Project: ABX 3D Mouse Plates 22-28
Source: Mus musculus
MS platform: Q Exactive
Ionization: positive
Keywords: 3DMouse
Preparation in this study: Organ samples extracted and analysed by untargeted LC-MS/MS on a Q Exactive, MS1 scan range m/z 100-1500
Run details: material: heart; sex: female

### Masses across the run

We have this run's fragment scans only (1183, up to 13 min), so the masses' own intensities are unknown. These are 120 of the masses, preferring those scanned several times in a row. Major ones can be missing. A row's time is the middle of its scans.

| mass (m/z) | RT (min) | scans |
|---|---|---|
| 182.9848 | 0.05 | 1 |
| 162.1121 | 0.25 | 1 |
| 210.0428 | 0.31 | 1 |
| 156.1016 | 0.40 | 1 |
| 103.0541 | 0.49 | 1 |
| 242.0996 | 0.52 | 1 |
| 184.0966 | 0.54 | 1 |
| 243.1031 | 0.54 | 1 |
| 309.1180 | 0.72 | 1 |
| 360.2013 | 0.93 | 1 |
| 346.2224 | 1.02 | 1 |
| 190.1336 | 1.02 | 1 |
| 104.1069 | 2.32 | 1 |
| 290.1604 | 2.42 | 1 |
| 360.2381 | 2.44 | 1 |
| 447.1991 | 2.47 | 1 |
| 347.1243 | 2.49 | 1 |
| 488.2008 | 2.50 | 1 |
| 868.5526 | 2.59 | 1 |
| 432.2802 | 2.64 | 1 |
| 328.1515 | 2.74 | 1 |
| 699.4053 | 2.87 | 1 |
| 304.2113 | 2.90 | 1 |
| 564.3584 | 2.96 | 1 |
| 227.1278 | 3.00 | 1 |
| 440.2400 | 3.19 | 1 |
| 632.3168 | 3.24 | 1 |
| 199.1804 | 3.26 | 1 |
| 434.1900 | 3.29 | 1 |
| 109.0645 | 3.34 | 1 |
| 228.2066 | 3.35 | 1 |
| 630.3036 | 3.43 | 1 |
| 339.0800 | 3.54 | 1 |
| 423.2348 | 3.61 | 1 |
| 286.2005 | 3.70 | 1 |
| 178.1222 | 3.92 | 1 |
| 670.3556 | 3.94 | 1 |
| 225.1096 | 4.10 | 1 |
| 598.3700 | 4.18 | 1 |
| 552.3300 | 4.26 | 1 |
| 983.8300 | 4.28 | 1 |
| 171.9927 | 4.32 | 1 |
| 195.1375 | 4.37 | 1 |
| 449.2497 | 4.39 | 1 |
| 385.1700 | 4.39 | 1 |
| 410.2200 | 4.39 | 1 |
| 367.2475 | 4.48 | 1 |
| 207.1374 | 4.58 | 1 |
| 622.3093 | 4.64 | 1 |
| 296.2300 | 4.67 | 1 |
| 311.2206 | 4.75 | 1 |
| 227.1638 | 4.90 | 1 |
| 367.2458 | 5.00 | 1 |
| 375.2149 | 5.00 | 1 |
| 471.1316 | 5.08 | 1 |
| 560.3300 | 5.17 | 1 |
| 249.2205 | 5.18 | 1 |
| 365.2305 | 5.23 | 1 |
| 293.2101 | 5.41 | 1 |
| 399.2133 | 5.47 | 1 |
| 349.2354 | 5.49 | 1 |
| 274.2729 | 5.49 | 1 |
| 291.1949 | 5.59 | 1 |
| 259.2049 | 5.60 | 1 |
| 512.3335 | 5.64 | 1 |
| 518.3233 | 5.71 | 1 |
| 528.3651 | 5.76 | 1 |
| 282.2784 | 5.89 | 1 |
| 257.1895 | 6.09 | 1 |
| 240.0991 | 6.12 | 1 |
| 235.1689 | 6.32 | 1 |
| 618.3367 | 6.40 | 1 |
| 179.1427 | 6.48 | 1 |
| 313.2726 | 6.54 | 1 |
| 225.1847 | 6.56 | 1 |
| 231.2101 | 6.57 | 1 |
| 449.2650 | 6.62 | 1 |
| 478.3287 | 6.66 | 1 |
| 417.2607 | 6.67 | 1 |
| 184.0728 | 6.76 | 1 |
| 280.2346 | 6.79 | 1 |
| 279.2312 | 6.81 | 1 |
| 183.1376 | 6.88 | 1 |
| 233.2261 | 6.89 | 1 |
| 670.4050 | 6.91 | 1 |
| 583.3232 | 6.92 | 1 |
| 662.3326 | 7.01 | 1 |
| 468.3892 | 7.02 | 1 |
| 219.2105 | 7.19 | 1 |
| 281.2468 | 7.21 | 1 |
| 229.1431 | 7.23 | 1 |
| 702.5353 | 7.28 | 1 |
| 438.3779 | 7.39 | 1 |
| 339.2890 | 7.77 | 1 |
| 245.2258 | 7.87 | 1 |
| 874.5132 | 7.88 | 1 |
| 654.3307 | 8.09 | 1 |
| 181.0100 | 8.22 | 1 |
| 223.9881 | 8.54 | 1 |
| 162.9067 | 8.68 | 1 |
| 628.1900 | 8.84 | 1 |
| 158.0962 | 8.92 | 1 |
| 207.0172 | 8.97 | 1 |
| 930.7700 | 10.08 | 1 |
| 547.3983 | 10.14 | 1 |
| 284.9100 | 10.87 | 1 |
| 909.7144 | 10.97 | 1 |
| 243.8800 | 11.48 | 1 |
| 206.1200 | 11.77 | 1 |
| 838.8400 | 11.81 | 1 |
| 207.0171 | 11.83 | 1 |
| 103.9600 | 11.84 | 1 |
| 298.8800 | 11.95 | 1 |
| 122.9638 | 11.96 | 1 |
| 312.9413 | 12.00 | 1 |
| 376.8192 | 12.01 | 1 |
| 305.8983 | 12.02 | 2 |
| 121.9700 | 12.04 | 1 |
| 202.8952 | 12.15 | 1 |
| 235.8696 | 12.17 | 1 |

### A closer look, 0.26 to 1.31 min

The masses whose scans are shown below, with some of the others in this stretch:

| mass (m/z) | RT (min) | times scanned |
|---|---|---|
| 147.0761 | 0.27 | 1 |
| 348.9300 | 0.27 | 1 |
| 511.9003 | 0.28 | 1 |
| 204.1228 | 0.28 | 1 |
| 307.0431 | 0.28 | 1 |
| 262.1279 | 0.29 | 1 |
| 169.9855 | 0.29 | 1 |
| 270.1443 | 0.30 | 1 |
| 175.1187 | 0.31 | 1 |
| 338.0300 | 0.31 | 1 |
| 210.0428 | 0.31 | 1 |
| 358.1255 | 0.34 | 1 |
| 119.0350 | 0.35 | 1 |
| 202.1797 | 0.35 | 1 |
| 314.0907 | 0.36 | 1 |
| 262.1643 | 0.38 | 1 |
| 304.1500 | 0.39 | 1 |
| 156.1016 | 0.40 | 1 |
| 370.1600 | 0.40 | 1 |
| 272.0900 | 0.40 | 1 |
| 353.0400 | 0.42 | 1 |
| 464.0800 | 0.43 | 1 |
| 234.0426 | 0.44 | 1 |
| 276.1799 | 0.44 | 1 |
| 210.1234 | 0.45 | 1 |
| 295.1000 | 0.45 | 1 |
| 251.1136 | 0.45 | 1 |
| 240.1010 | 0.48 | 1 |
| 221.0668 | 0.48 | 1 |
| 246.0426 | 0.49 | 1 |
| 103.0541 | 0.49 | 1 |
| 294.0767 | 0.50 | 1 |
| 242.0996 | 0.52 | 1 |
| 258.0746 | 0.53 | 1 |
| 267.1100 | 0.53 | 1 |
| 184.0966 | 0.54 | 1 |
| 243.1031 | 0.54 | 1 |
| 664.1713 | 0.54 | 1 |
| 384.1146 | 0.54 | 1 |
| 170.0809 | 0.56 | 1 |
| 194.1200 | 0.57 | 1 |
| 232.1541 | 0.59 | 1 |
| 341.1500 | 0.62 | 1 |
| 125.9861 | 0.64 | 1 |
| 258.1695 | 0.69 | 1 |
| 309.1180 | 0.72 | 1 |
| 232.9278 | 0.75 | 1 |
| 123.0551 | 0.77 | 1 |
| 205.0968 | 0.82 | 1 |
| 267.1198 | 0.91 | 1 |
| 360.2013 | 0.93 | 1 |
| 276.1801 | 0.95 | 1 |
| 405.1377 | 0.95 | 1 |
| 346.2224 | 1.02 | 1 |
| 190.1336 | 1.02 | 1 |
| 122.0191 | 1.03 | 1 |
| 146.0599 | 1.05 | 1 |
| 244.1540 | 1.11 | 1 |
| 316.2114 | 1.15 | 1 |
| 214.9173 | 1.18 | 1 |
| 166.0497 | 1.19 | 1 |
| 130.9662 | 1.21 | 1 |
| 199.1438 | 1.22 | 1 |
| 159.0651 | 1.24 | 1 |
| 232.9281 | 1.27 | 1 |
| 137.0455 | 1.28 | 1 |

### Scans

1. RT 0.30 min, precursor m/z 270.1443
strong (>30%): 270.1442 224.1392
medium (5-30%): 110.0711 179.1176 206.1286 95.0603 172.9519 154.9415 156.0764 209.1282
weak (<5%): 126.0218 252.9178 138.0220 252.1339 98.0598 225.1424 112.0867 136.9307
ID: C12H20N3O4+; most likely C12H19N3O4 as [M+H]+. No structure assigned.
Possible structures for C12H19N3O4 [M+H]+ (probability): O=C(CCCCCO)NC(Cc1cnc[nH]1)C(=O)O (in silico) (7%); NC(Cc1cn(CCCCCC(=O)O)cn1)C(=O)O (in silico) (6%); none of these (87%)
Annotated peaks: 95.0603: C5H7N2+; 98.0598: C5H8NO+; 110.0711: C5H8N3+; 112.0867: C5H10N3+; 156.0764: C6H10N3O2+; 179.1176: C10H15N2O+; 206.1286: C11H16N3O+; 209.1282: C11H17N2O2+; 224.1392: C11H18N3O2+; 252.1339: C12H18N3O3+; 270.1442: C12H20N3O4+ precursor

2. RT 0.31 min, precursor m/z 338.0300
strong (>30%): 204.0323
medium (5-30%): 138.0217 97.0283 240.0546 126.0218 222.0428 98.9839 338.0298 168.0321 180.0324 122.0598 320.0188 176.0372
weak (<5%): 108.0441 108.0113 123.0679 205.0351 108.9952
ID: C7H17NO10PS+; most likely C7H16NO10PS as [M+H]+. No structure assigned. Much of the strong signal is not assigned to this ion.

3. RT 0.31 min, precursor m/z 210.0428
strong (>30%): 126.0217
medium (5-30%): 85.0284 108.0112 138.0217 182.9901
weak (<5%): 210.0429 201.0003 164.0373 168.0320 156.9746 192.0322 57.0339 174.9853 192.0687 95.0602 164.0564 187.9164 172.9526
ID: C6H12NO5S+; most likely C6H11NO5S as [M+H]+. No structure assigned.
Annotated peaks: 85.0284: C4H5O2+; 108.0112: C2H6NO2S+; 126.0217: C2H8NO3S+; 138.0217: C3H8NO3S+; 210.0429: C6H12NO5S+ precursor

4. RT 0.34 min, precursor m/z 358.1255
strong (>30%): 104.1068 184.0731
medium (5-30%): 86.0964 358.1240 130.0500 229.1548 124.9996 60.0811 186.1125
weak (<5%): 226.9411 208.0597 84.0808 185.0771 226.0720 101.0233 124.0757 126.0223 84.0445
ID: Tentatively the lipid LPC 4:1;O2 (C12H24NO9P, [M+H]+).
Annotated peaks: 60.0811: C3H10N+; 86.0964: C5H12N+; 104.1068: C5H14NO+; 124.9996: C2H6O4P+; 130.0500: C5H8NO3+; 184.0731: C5H15NO4P+; 186.1125: C9H16NO3+; 358.1240: C12H25NO9P+ precursor

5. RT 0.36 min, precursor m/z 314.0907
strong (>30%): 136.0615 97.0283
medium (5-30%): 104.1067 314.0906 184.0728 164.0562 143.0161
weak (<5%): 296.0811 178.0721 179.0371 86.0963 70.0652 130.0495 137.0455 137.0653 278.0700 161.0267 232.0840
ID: Formula C11H15N5O4S, ion [M+H]+. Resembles 5'-Deoxy-5'-(methylsulfinyl)adenosine (CS(=O)CC1OC(n2cnc3c(N)ncnc32)C(O)C1O) but not peak for peak; possibly an isomer.
Annotated peaks: 70.0652: C4H8N+; 97.0283: C5H5O2+; 136.0615: C5H6N5+; 143.0161: C6H7O2S+; 164.0562: C6H6N5O+; 178.0721: C7H8N5O+; 314.0906: C11H16N5O4S+ precursor

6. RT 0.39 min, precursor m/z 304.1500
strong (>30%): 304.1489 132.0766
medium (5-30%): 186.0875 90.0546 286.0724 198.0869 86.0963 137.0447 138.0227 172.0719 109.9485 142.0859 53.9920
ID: Candidate ion formulas, none certain: C12H22N3O6+ 0.67. The first would be C12H21N3O6 as [M+H]+. If C12H22N3O6+: fragments: 198.0869 C8H12N3O3+, 186.0875 C7H12N3O3+, 172.0719 C6H10N3O3+, 142.0859 C7H12NO2+, 137.0447 C4H9O5+, 132.0766 C4H10N3O2+, 90.0546 C3H8NO2+, 86.0963 C5H12N+.

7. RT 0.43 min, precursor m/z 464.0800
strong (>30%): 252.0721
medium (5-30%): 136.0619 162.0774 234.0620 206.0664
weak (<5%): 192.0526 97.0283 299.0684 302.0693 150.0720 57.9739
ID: Neutral formula C14H18N5O11P ([M+H]+); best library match 2-[[9-[(2S,3S,4R,5R)-3,4-dihydroxy-5-(phosphonooxymethyl)oxolan-2-yl]purin-6-yl]amino]butanedioic acid, SMILES O=C(O)CC(Nc1ncnc2c1ncn2C1OC(COP(=O)(O)O)C(O)C1O)C(=O)O.
Annotated peaks: 97.0283: C5H5O2+; 136.0619: C5H6N5+ protonated adenine; 162.0774: C7H8N5+; 192.0526: C5H11N3O3P+; 234.0620: C9H8N5O3+

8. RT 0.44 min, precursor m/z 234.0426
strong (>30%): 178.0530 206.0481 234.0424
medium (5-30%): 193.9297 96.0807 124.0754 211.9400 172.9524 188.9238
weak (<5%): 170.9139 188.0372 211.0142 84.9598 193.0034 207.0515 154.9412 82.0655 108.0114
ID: C8H12NO5S+; most likely C8H11NO5S as [M+H]+. No structure assigned.
Possible structures for C8H11NO5S [M+H]+ (probability): Sulbactam, CC1(C)C(C(=O)O)N2C(=O)CC2S1(=O)=O (34%); none of these (66%)
Annotated peaks: 96.0807: C6H10N+; 124.0754: C7H10NO+; 178.0530: C6H12NO3S+; 188.0372: C7H10NO3S+; 206.0481: C7H12NO4S+; 234.0424: C8H12NO5S+ precursor

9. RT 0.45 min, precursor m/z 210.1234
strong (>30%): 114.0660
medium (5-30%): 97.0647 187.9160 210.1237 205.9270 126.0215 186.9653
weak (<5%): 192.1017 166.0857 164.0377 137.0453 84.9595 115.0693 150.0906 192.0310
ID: Tentative composition C10H16N3O2+.
Annotated peaks: 97.0647: C6H9O+; 114.0660: C4H8N3O+; 210.1237: C10H16N3O2+ precursor

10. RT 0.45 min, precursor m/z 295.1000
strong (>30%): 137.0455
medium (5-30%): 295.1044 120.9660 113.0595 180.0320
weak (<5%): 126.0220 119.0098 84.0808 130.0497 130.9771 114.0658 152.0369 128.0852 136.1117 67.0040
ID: Small ions: 137.0455 C5H5N4O+, 113.0595 C6H9O2+.

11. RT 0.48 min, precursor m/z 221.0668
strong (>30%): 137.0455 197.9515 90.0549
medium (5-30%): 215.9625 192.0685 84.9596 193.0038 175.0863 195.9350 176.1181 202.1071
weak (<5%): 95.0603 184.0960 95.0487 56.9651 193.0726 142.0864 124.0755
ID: Small ions: 137.0455 C5H5N4O+, 90.0549 C3H8NO2+.

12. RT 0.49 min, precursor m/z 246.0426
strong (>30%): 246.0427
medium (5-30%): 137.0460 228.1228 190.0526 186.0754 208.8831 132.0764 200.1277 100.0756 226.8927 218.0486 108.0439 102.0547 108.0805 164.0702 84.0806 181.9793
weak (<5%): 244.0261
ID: Neutral losses: CO to 218.0486. Small ions: 108.0805 C7H10N+, 102.0547 C4H8NO2+, 100.0756 C5H10NO+, 84.0806 C5H10N+.

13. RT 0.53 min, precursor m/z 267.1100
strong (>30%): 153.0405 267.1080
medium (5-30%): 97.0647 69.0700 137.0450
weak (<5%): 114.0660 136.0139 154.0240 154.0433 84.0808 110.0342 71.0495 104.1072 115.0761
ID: Tentative composition C11H15N4O4+.
Annotated peaks: 69.0700: C5H9+; 97.0647: C6H9O+; 114.0660: C4H8N3O+; 137.0450: C5H5N4O+; 153.0405: C5H5N4O2+; 154.0240: C5H4N3O3+; 267.1080: C11H15N4O4+ precursor

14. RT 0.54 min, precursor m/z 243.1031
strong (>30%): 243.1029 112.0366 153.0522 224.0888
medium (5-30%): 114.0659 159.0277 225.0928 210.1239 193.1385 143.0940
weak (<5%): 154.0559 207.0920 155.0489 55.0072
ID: Tentatively pantothenic acid, CC(C)(CO)C(O)C(=O)NCCC(=O)O or a related isomer (C9H17NO5, [M+Na]+). What was isolated is the M+1 isotope of that ion.

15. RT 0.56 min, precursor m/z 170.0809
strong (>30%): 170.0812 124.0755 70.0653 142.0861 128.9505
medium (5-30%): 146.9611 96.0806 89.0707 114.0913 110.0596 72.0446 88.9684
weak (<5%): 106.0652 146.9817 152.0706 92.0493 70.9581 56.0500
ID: Tentative composition C8H12NO3+.
Annotated peaks: 56.0500: C3H6N+; 70.0653: C4H8N+; 72.0446: C3H6NO+; 92.0493: C6H6N+; 96.0806: C6H10N+; 106.0652: C7H8N+; 110.0596: C6H8NO+; 114.0913: C6H12NO+; 124.0755: C7H10NO+; 142.0861: C7H12NO2+; 152.0706: C8H10NO2+; 170.0812: C8H12NO3+ precursor

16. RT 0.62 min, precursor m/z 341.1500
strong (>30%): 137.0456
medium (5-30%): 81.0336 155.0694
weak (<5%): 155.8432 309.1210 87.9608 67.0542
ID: Small ions: 137.0456 C5H5N4O+, 81.0336 C5H5O+.

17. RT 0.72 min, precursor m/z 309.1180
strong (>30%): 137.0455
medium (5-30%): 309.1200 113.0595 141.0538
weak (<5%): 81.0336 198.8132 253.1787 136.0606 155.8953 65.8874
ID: [M+H]+ of C13H16N4O5; best candidate, uncertain: 2',3'-O-Isopropylideneinosine, CC1(C)OC2C(CO)OC(n3cnc4c(=O)[nH]cnc43)C2O1.
Possible structures for C13H16N4O5 [M+H]+ (probability): 2',3'-O-Isopropylideneinosine, CC1(C)OC2C(CO)OC(n3cnc4c(=O)[nH]cnc43)C2O1 (66%); none of these (34%)
Annotated peaks: 113.0595: C6H9O2+; 137.0455: C5H5N4O+; 141.0538: C7H9O3+; 309.1200: C13H17N4O5+ precursor

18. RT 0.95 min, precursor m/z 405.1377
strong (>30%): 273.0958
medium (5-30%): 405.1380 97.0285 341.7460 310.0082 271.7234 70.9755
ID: Candidate ion formulas, none certain: C17H25O11+ 0.33. Neutral losses: C5H8O4 to 273.0958. Small ions: 97.0285 C5H5O2+.

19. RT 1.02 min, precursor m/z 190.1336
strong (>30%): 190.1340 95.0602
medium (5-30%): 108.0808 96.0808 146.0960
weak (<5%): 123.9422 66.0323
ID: C11H16N3+; most likely C11H15N3 as [M+H]+. No structure assigned.
Possible structures for C11H15N3 [M+H]+ (probability): 5-[2-(2,5-dimethylpyrrol-1-yl)ethyl]-1H-imidazole, Cc1ccc(C)n1CCc1cnc[nH]1 (43%); none of these (57%)
Annotated peaks: 95.0602: C5H7N2+; 96.0808: C6H10N+; 108.0808: C7H10N+; 146.0960: C10H12N+; 190.1340: C11H16N3+ precursor

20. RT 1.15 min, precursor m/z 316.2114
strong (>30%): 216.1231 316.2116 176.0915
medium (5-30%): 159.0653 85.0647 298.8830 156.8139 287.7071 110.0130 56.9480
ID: [M+H]+ of C16H29NO5; best candidate, uncertain: COC(=O)CCC(=O)OCCN1C(C)(C)CC(O)CC1(C)C.
Possible structures for C16H29NO5 [M+H]+ (probability): COC(=O)CCC(=O)OCCN1C(C)(C)CC(O)CC1(C)C (62%); C=C(CC(=O)OC)OOCCN1C(C)(C)CC(O)CC1(C)C (6%); COC(=O)CCC(=O)OCCN1C(C)(C)CCC(O)C1(C)C (3%); none of these (29%)
Annotated peaks: 85.0647: C5H9O+; 159.0653: C7H11O4+; 176.0915: C7H14NO4+; 216.1231: C10H18NO4+; 316.2116: C16H30NO5+ precursor

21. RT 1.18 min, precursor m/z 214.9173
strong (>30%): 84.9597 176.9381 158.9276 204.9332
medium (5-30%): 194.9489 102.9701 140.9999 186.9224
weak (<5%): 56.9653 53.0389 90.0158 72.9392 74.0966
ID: Reads as inorganic or metal-containing ion.

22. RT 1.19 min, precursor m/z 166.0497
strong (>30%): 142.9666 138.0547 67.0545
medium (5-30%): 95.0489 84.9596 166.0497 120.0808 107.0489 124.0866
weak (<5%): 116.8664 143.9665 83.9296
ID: Composition C8H8NO3+; not identified further. This scan alone may not settle the call.
Annotated peaks: 67.0545: C5H7+; 95.0489: C6H7O+; 107.0489: C7H7O+; 138.0547: C7H8NO2+; 166.0497: C8H8NO3+ precursor

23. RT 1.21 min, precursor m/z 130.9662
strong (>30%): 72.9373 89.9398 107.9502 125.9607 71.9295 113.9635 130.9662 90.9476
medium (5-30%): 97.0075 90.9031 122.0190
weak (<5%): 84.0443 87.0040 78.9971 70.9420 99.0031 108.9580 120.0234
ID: Reads as iron adduct ion (FeC2H5NO2+).

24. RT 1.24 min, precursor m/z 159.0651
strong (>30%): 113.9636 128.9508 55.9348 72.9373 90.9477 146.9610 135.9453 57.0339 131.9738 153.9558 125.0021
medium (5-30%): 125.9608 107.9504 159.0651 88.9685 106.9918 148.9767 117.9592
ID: Tentative composition C7H11O4+. This scan alone may not settle the call. Much of the strong signal is not assigned to this ion.

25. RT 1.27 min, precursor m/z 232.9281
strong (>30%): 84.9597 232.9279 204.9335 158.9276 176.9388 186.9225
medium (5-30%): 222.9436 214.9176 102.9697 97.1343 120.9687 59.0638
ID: Reads as inorganic or metal-containing ion.

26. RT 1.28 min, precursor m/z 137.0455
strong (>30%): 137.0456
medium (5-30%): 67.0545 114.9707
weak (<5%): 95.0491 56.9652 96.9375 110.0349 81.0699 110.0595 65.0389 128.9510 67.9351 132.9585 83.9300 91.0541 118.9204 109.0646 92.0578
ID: Tentative composition C5H5N4O+.

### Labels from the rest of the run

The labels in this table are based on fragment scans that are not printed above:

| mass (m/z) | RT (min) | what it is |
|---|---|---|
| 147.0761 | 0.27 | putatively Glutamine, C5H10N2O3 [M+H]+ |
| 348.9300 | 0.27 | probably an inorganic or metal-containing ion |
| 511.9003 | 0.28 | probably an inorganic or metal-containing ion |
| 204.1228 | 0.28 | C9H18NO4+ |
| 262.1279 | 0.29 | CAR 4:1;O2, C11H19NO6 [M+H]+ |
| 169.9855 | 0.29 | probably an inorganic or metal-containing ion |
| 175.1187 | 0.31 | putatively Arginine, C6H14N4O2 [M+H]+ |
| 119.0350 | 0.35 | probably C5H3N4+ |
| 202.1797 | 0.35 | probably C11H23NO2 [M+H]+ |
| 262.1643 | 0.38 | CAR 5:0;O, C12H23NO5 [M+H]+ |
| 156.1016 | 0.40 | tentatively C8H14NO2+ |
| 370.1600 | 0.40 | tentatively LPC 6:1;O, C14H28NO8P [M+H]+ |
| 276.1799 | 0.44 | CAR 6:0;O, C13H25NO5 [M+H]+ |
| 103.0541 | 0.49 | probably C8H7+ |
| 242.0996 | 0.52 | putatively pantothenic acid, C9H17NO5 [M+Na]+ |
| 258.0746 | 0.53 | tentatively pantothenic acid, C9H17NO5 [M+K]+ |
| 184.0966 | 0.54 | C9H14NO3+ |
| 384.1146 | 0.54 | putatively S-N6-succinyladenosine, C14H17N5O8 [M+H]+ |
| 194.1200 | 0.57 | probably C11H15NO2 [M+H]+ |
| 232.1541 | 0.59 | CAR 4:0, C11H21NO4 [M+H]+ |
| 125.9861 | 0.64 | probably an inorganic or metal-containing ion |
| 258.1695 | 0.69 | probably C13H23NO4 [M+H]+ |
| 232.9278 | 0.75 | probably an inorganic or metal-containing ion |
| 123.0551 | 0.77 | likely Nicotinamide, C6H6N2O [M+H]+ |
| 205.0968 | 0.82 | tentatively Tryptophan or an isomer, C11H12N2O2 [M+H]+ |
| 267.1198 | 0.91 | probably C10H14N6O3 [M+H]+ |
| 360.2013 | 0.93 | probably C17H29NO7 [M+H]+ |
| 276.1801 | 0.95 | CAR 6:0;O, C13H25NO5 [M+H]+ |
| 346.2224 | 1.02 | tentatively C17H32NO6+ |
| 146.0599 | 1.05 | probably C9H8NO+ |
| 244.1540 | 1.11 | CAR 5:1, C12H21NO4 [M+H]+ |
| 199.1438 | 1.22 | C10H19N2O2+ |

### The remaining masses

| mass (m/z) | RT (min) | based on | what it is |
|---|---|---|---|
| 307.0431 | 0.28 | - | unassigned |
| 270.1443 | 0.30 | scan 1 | probably C12H19N3O4 [M+H]+ |
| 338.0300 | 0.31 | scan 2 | probably C7H16NO10PS [M+H]+ (the spectrum may be mixed) |
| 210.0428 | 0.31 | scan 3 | probably C6H11NO5S [M+H]+ |
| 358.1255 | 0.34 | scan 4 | tentatively LPC 4:1;O2, C12H24NO9P [M+H]+ |
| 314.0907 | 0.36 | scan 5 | tentatively 5'-Deoxy-5'-(methylsulfinyl)adenosine or an isomer, C11H15N5O4S [M+H]+ |
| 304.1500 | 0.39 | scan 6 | unassigned |
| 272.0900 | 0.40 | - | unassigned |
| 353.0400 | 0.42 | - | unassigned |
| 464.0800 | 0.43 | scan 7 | putatively 2-[[9-[(2S,3S,4R,5R)-3,4-dihydroxy-5-(phosphonooxymethyl)oxolan-2-yl]purin-6-yl]amino]butanedioic acid, C14H18N5O11P [M+H]+ |
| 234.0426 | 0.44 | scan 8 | probably C8H11NO5S [M+H]+ |
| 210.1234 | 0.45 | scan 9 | tentatively C10H16N3O2+ |
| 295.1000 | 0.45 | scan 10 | unassigned |
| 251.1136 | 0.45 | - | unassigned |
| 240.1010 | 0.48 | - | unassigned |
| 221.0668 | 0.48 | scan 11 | unassigned |
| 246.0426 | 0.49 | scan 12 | unassigned |
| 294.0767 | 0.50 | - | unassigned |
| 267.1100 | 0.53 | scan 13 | tentatively C11H15N4O4+ |
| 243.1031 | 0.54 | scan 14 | perhaps an isotope peak of C9H17NNaO5+ |
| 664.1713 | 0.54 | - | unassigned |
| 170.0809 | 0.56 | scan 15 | tentatively C8H12NO3+ |
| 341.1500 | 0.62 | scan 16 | unassigned |
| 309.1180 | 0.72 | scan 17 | tentatively 2',3'-O-Isopropylideneinosine, C13H16N4O5 [M+H]+ |
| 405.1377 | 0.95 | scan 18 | unassigned |
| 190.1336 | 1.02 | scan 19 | probably C11H15N3 [M+H]+ |
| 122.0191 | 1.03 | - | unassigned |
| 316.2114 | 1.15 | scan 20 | tentatively COC(=O)CCC(=O)OCCN1C(C)(C)CC(O)CC1(C)C, C16H29NO5 [M+H]+, usually a lab contaminant |
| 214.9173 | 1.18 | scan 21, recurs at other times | probably an inorganic or metal-containing ion (perhaps background, or a peak's tail) |
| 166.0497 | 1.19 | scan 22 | probably C8H8NO3+ |
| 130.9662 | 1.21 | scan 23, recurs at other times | probably an iron adduct ion (perhaps background, or a peak's tail) |
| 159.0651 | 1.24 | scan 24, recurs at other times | tentatively C7H11O4+ (the spectrum may be mixed) (perhaps background, or a peak's tail) |
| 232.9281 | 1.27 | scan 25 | probably an inorganic or metal-containing ion |
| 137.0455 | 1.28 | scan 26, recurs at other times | tentatively C5H5N4O+ (perhaps background, or a peak's tail) |